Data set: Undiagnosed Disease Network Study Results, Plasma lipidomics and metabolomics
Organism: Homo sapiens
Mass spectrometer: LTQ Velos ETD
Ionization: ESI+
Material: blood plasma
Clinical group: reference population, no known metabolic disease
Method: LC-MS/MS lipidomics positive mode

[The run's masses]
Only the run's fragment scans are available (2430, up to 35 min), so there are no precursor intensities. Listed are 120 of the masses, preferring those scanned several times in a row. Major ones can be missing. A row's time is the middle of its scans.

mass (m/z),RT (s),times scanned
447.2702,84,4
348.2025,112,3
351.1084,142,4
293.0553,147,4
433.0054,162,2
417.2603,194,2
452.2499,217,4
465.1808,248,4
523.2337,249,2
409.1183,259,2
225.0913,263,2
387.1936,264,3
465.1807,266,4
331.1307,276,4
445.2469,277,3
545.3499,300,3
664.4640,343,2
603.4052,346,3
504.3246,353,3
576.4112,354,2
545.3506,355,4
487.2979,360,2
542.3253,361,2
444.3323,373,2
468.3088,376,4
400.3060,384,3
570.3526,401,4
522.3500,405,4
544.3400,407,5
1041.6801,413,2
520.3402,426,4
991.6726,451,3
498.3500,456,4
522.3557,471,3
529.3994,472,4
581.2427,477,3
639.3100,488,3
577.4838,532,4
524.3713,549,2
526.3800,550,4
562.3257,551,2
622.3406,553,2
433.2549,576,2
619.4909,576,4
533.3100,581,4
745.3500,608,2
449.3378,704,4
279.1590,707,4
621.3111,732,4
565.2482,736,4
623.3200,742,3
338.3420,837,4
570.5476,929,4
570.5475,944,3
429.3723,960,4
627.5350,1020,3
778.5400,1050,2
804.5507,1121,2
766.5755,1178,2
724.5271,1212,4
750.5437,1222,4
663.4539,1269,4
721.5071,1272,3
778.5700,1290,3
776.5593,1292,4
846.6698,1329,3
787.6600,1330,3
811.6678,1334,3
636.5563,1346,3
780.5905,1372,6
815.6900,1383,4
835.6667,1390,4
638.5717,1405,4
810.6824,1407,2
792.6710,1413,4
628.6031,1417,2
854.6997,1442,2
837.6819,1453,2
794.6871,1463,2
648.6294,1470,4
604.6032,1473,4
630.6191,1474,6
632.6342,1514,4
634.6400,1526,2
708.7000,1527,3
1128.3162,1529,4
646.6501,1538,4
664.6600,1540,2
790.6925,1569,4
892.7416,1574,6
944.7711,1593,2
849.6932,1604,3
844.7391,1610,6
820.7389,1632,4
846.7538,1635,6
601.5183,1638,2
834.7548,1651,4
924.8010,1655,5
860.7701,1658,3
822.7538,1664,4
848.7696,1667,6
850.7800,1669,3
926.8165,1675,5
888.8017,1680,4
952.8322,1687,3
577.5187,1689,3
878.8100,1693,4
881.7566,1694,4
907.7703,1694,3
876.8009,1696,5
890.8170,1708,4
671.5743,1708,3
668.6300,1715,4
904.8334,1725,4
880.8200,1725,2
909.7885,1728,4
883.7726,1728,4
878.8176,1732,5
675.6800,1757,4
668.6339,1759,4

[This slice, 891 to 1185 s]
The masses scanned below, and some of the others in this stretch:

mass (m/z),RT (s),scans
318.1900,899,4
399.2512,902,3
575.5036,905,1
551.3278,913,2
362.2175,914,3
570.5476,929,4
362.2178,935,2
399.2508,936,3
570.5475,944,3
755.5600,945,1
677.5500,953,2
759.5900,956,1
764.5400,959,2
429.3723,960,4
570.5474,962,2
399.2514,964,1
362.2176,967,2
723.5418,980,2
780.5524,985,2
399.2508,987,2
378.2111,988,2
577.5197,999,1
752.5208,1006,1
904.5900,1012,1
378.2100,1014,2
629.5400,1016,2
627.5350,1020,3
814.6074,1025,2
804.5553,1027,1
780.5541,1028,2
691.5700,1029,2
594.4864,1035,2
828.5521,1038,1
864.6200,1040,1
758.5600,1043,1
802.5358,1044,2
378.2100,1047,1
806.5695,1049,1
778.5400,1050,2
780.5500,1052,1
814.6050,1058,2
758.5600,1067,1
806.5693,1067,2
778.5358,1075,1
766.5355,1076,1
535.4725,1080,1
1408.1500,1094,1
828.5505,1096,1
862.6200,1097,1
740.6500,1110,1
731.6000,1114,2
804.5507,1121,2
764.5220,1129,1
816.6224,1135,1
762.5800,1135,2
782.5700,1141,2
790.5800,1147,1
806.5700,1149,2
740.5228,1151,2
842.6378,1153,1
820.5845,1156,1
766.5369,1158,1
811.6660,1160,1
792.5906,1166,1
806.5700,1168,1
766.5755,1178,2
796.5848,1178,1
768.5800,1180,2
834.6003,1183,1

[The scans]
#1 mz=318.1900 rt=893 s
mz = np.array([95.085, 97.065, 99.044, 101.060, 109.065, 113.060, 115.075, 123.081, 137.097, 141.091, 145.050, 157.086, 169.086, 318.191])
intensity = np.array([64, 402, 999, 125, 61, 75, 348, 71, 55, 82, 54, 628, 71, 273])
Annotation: Ion C15H28NO6+, likely [M+NH4]+ of C15H24O6; structure open.
Fragment ions: 95.085 C7H11+; 97.065 C6H9O+; 99.044 C5H7O2+; 101.060 C5H9O2+; 109.065 C7H9O+; 113.060 C6H9O2+; 115.075 C6H11O2+; 123.081 C8H11O+; 137.097 C9H13O+; 141.091 C8H13O2+; 145.050 C6H9O4+; 157.086 C8H13O3+; 169.086 C9H13O3+; 318.191 precursor

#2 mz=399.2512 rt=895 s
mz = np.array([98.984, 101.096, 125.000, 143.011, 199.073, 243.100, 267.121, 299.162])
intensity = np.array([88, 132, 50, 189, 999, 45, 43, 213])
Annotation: C18H39O7P, [M+H]+: Tri(butoxyethyl)phosphate or an isomer (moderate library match). CCCCOCCOP(=O)(OCCOCCCC)OCCOCCCC. (Organic phosphoric acids and derivatives).
Fragment ions: 98.984 H4O4P+; 101.096 C6H13O+; 125.000 C2H6O4P+; 143.011 C2H8O5P+; 199.073 C6H16O5P+; 243.100 C8H20O6P+; 299.162 C12H28O6P+

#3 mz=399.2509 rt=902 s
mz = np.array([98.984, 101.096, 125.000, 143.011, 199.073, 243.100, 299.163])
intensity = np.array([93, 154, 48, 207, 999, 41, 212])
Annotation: C18H39O7P, [M+H]+: Tri(butoxyethyl)phosphate or an isomer (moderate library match). CCCCOCCOP(=O)(OCCOCCCC)OCCOCCCC.
Fragment ions: 98.984 H4O4P+; 101.096 C6H13O+; 125.000 C2H6O4P+; 143.011 C2H8O5P+; 199.073 C6H16O5P+; 243.100 C8H20O6P+; 299.163 C12H28O6P+

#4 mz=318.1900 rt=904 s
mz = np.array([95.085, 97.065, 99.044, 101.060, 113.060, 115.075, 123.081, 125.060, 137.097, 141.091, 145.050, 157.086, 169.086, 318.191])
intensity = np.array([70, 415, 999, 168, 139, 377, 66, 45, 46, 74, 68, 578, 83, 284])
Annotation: Ion C15H28NO6+, likely [M+NH4]+ of C15H24O6; structure open.
Fragment ions: 95.085 C7H11+; 97.065 C6H9O+; 99.044 C5H7O2+; 101.060 C5H9O2+; 113.060 C6H9O2+; 115.075 C6H11O2+; 123.081 C8H11O+; 125.060 C7H9O2+; 137.097 C9H13O+; 141.091 C8H13O2+; 145.050 C6H9O4+; 157.086 C8H13O3+; 169.086 C9H13O3+; 318.191 precursor

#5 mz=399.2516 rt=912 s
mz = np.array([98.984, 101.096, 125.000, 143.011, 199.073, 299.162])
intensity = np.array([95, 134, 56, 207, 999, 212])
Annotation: C18H39O7P, [M+H]+: Tri(butoxyethyl)phosphate or an isomer (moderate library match). CCCCOCCOP(=O)(OCCOCCCC)OCCOCCCC. (Organic acids and derivatives / Organic phosphoric acids and derivatives).
Fragment ions: 98.984 H4O4P+; 101.096 C6H13O+; 125.000 C2H6O4P+; 143.011 C2H8O5P+; 199.073 C6H16O5P+; 299.162 C12H28O6P+

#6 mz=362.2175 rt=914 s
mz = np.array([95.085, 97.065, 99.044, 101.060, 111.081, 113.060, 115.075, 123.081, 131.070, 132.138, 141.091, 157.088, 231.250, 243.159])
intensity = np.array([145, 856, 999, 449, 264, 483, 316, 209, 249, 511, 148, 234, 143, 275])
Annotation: The ion is C17H32NO7+.
Fragment ions: 95.085 C7H11+; 97.065 C6H9O+; 99.044 C5H7O2+; 101.060 C5H9O2+; 111.081 C7H11O+; 113.060 C6H9O2+; 115.075 C6H11O2+; 123.081 C8H11O+; 131.070 C6H11O3+; 141.091 C8H13O2+; 243.159 C13H23O4+

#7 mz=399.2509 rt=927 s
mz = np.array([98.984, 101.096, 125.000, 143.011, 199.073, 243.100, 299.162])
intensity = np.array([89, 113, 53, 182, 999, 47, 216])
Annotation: Tentative: Tri(butoxyethyl)phosphate (C18H39O7P, [M+H]+), CCCCOCCOP(=O)(OCCOCCCC)OCCOCCCC, or a close isomer.
Fragment ions: 98.984 H4O4P+; 101.096 C6H13O+; 125.000 C2H6O4P+; 143.011 C2H8O5P+; 199.073 C6H16O5P+; 243.100 C8H20O6P+; 299.162 C12H28O6P+

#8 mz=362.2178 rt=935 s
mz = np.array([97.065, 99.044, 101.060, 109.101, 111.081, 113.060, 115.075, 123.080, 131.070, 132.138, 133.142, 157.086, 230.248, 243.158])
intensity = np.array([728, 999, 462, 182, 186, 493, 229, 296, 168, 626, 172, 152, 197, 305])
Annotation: The ion is C17H32NO7+.
Fragment ions: 97.065 C6H9O+; 99.044 C5H7O2+; 101.060 C5H9O2+; 109.101 C8H13+; 111.081 C7H11O+; 113.060 C6H9O2+; 115.075 C6H11O2+; 123.080 C8H11O+; 131.070 C6H11O3+; 157.086 C8H13O3+; 230.248 C14H32NO+; 243.158 C13H23O4+

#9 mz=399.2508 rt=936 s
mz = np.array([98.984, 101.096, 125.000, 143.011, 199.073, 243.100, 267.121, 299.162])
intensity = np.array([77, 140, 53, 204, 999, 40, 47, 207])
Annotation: Formula C18H39O7P, ion [M+H]+. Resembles Tri(butoxyethyl)phosphate (CCCCOCCOP(=O)(OCCOCCCC)OCCOCCCC) but not peak for peak; possibly an isomer. (Organic phosphoric acids and derivatives).
Fragment ions: 98.984 H4O4P+; 101.096 C6H13O+; 125.000 C2H6O4P+; 143.011 C2H8O5P+; 199.073 C6H16O5P+; 243.100 C8H20O6P+; 299.162 C12H28O6P+

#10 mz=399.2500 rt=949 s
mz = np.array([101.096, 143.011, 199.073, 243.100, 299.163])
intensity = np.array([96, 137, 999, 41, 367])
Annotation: Level 2: Tri(butoxyethyl)phosphate | C18H39O7P | [M+H]+ | CCCCOCCOP(=O)(OCCOCCCC)OCCOCCCC A positional isomer or stereoisomer could give the same spectrum.
Fragment ions: 101.096 C6H13O+ from *CCOCCCC; 143.011 C2H8O5P+; 199.073 C6H16O5P+; 243.100 C8H20O6P+; 299.163 C12H28O6P+ from *OP(=O)(OCCOCCCC)OCCOCCCC

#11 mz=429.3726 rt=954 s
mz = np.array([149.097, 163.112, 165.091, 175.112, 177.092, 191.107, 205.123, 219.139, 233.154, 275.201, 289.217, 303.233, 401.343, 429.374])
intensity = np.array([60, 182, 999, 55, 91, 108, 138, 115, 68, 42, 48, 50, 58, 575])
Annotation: The ion is C29H49O2+. Class: Prenol lipids.
Fragment ions: 149.097 C10H13O+; 163.112 C11H15O+; 165.091 C10H13O2+; 175.112 C12H15O+; 177.092 C11H13O2+; 191.107 C12H15O2+; 205.123 C13H17O2+; 219.139 C14H19O2+; 233.154 C15H21O2+; 275.201 C18H27O2+; 289.217 C19H29O2+; 303.233 C20H31O2+; 401.343 C27H45O2+ (C2H4 lost); 429.374 precursor

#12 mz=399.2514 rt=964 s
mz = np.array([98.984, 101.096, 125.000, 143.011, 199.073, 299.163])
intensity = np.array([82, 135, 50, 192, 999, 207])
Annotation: [M+H]+ of C18H39O7P. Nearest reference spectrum Tri(butoxyethyl)phosphate, CCCCOCCOP(=O)(OCCOCCCC)OCCOCCCC; the fit is partial, so an isomer is as likely.
Fragment ions: 98.984 H4O4P+; 101.096 C6H13O+; 125.000 C2H6O4P+; 143.011 C2H8O5P+; 199.073 C6H16O5P+; 299.163 C12H28O6P+

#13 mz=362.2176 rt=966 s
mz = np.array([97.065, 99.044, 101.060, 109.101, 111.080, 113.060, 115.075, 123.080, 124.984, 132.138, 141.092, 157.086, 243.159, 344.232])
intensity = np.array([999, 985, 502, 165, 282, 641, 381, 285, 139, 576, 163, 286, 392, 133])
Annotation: The ion is C17H32NO7+.
Fragment ions: 97.065 C6H9O+; 99.044 C5H7O2+; 101.060 C5H9O2+; 109.101 C8H13+; 111.080 C7H11O+; 113.060 C6H9O2+; 115.075 C6H11O2+; 123.080 C8H11O+; 157.086 C8H13O3+; 243.159 C13H23O4+

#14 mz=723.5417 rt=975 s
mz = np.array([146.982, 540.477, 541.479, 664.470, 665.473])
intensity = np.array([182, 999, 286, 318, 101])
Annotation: Ion C39H77N2NaO6P+, likely [M+Na]+ of C39H77N2O6P; structure open. Class: Sphingolipids.
Fragment ions: 146.982 C2H5NaO4P+; 664.470 C36H68NNaO6P+ (C3H9N lost)

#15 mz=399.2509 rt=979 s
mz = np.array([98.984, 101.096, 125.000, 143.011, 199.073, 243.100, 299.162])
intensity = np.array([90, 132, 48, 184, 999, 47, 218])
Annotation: [M+H]+ of C18H39O7P. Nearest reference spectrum Tri(butoxyethyl)phosphate, CCCCOCCOP(=O)(OCCOCCCC)OCCOCCCC; the fit is partial, so an isomer is as likely. (Organic acids and derivatives > Organic phosphoric acids and derivatives).
Fragment ions: 98.984 H4O4P+; 101.096 C6H13O+; 125.000 C2H6O4P+; 143.011 C2H8O5P+; 199.073 C6H16O5P+; 243.100 C8H20O6P+; 299.162 C12H28O6P+

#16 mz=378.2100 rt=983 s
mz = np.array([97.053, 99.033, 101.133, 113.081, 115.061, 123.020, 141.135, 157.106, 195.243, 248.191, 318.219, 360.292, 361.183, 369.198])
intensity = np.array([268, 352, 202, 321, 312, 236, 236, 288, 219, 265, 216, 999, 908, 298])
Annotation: Precursor loses NH3 to 361.183. Low-mass fragments fit 123.020 C5H3N2O2+, 101.133 C7H17+. No formula scored well. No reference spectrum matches.

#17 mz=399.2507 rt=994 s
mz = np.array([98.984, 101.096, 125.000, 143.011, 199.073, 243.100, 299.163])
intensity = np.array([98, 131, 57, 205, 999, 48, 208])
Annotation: Tentative: Tri(butoxyethyl)phosphate (C18H39O7P, [M+H]+), CCCCOCCOP(=O)(OCCOCCCC)OCCOCCCC, or a close isomer. Class: Organic acids and derivatives > Organic phosphoric acids and derivatives.
Fragment ions: 98.984 H4O4P+; 101.096 C6H13O+; 125.000 C2H6O4P+; 143.011 C2H8O5P+; 199.073 C6H16O5P+; 243.100 C8H20O6P+; 299.163 C12H28O6P+

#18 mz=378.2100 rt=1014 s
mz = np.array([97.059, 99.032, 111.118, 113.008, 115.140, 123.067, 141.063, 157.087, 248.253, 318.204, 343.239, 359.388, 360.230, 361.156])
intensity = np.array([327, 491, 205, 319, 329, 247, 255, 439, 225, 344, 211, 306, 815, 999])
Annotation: Low-mass fragments fit 123.067 C5H7N4+. No formula scored well. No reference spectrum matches.

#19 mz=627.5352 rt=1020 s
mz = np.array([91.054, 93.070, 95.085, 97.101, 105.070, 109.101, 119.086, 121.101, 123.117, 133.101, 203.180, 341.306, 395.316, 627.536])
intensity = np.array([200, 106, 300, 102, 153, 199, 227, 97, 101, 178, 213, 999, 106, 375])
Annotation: The ion is C41H71O4+. Class: Glycerolipids.
Fragment ions: 91.054 C7H7+; 93.070 C7H9+; 95.085 C7H11+; 97.101 C7H13+; 105.070 C8H9+; 109.101 C8H13+; 119.086 C9H11+; 121.101 C9H13+; 123.117 C9H15+; 133.101 C10H13+; 203.180 C15H23+; 341.306 C21H41O3+; 395.316 C24H43O4+; 627.536 precursor

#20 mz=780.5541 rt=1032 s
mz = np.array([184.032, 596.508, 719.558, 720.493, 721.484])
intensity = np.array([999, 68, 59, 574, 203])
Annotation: Ion C44H79NO8P+, likely [M+H]+ of C44H78NO8P; structure open. Class: Glycerophospholipids.
Fragment ions: 721.484 C41H70O8P+ (C3H9N lost)

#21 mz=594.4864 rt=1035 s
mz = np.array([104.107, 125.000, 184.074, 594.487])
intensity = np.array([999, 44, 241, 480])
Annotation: The ion is C32H69NO6P+. Class: Glycerophospholipids.
Fragment ions: 104.107 C5H14NO+; 125.000 C2H6O4P+; 184.074 C5H15NO4P+; 594.487 precursor

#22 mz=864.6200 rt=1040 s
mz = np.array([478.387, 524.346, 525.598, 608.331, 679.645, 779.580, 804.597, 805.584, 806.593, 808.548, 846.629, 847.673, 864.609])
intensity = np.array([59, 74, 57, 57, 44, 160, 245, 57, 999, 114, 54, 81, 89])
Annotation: Ion formula probably C46H90NO11S+. A better scan would help confirm this.
Fragment ions: 679.645 C44H87O2S+; 805.584 C44H85O10S+ (C2H5NO lost)

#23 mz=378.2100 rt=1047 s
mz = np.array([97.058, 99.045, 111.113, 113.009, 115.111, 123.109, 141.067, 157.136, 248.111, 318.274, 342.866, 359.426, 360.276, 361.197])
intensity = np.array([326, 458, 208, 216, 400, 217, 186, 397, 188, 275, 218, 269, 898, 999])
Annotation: Low-mass fragments fit 99.045 C5H7O2+. No formula scored well. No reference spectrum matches.

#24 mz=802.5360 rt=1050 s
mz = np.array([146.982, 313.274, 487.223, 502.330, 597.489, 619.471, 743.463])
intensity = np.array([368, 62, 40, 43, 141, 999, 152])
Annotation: Ion C44H78NNaO8P+, likely [M+Na]+ of C44H78NO8P; structure open. Class: Glycerophospholipids.
Fragment ions: 146.982 C2H5NaO4P+; 313.274 C19H37O3+; 487.223 C25H37NaO6P+; 502.330 C26H49NO6P+; 743.463 C41H69NaO8P+ (C3H9N lost)

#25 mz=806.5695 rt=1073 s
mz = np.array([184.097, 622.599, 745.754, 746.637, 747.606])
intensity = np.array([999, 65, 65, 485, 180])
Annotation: Lipid PC 38:6 (C46H80NO8P, [M+H]+); chains and positions are not fixed.
Fragment ions: 184.097 C9H14NO3+

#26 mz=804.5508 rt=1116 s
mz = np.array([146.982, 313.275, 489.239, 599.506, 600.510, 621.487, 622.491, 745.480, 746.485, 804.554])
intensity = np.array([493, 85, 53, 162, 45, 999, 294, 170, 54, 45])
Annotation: Ion C44H80NNaO8P+, likely [M+Na]+ of C44H80NO8P; structure open.
Fragment ions: 146.982 C2H5NaO4P+; 313.275 C19H37O3+; 489.239 C25H39NaO6P+; 599.506 C39H67O4+; 745.480 C41H71NaO8P+ (C3H9N lost); 804.554 precursor

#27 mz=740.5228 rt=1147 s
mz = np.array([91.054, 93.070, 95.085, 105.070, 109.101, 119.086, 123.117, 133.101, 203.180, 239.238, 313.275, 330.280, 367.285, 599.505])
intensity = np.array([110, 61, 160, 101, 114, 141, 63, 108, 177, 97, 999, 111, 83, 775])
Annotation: Level 3: PE 36:4 | C41H74NO8P | [M+H]+.
Fragment ions: 91.054 C7H7+; 93.070 C7H9+; 95.085 C7H11+; 105.070 C8H9+; 109.101 C8H13+; 119.086 C9H11+; 123.117 C9H15+; 133.101 C10H13+; 203.180 C15H23+; 239.238 C16H31O+; 313.275 C19H37O3+; 330.280 C22H36NO+; 367.285 C22H39O4+; 599.505 C39H67O4+

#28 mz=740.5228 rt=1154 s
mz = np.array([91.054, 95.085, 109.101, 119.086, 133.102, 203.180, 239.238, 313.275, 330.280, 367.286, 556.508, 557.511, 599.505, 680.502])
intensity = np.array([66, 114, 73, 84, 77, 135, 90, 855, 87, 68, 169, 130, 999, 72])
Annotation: Lipid PE 36:4 (C41H74NO8P, [M+H]+); chains and positions are not fixed.
Fragment ions: 91.054 C7H7+; 95.085 C7H11+; 109.101 C8H13+; 119.086 C9H11+; 133.102 C10H13+; 203.180 C15H23+; 239.238 C16H31O+; 313.275 C19H37O3+; 330.280 C22H36NO+; 367.286 C22H39O4+; 556.508 C37H66NO2+; 599.505 C39H67O4+; 680.502 C39H71NO6P+ (C2H4O2 lost)

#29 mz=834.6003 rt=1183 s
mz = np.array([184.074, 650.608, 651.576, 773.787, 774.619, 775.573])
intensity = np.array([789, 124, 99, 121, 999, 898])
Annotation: Lipid: PC 40:6 (C48H84NO8P, [M+H]+). Sum composition; the individual chains are not resolved.
Fragment ions: 184.074 C5H15NO4P+; 650.608 C41H80NO4+

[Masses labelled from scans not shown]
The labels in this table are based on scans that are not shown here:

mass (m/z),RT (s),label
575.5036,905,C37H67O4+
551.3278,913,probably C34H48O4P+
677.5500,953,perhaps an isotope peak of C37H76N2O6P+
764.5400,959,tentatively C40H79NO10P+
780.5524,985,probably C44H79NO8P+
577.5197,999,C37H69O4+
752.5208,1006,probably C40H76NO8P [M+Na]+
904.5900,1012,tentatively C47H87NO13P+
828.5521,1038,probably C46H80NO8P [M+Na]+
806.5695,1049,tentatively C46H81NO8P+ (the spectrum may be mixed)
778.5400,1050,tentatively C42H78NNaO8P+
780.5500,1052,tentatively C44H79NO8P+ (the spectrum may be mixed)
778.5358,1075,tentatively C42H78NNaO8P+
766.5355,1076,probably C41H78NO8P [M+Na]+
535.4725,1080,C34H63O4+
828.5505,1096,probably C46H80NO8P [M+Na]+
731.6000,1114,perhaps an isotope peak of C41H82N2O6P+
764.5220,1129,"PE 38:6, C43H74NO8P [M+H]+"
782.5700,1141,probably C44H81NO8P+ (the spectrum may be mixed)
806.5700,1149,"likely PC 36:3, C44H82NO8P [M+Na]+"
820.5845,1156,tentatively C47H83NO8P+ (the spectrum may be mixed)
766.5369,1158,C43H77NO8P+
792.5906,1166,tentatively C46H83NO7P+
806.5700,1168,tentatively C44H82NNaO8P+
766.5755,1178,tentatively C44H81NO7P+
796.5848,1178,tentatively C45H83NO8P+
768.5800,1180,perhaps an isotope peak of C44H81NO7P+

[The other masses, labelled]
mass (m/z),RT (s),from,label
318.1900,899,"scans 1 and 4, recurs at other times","probably C15H24O6 [M+NH4]+ (perhaps background, or a peak's tail)"
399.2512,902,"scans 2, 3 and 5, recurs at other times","tentatively Tri(butoxyethyl)phosphate or an isomer, C18H39O7P [M+H]+, usually a lab contaminant (perhaps background, or a peak's tail)"
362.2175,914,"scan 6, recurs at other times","C17H32NO7+ (perhaps background, or a peak's tail)"
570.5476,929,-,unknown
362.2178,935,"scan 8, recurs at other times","C17H32NO7+ (perhaps background, or a peak's tail)"
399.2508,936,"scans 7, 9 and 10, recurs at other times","putatively Tri(butoxyethyl)phosphate, C18H39O7P [M+H]+, usually a lab contaminant (perhaps background, or a peak's tail)"
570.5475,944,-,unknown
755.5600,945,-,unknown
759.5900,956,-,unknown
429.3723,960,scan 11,C29H49O2+
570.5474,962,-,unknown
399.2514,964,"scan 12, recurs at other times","tentatively Tri(butoxyethyl)phosphate or an isomer, C18H39O7P [M+H]+, usually a lab contaminant (perhaps background, or a peak's tail)"
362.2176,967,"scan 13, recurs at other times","C17H32NO7+ (perhaps background, or a peak's tail)"
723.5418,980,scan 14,probably C39H77N2O6P [M+Na]+
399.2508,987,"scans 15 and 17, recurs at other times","tentatively Tri(butoxyethyl)phosphate or an isomer, C18H39O7P [M+H]+, usually a lab contaminant (perhaps background, or a peak's tail)"
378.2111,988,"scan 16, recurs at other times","unknown (perhaps background, or a peak's tail)"
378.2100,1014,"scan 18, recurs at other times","unknown (perhaps background, or a peak's tail)"
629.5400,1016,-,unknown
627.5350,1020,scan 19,C41H71O4+
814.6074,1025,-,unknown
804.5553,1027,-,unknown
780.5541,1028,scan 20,probably C44H78NO8P [M+H]+
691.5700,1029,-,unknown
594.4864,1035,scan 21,C32H69NO6P+
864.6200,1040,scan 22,tentatively C46H90NO11S+
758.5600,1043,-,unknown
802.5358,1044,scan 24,probably C44H78NO8P [M+Na]+
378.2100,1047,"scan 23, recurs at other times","unknown (perhaps background, or a peak's tail)"
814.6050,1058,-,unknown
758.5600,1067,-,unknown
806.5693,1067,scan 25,"PC 38:6, C46H80NO8P [M+H]+"
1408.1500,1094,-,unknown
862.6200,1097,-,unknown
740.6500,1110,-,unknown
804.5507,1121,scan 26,probably C44H80NO8P [M+Na]+
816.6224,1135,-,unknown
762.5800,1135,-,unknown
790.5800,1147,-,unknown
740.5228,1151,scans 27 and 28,"PE 36:4, C41H74NO8P [M+H]+"
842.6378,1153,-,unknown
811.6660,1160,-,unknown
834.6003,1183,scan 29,"PC 40:6, C48H84NO8P [M+H]+"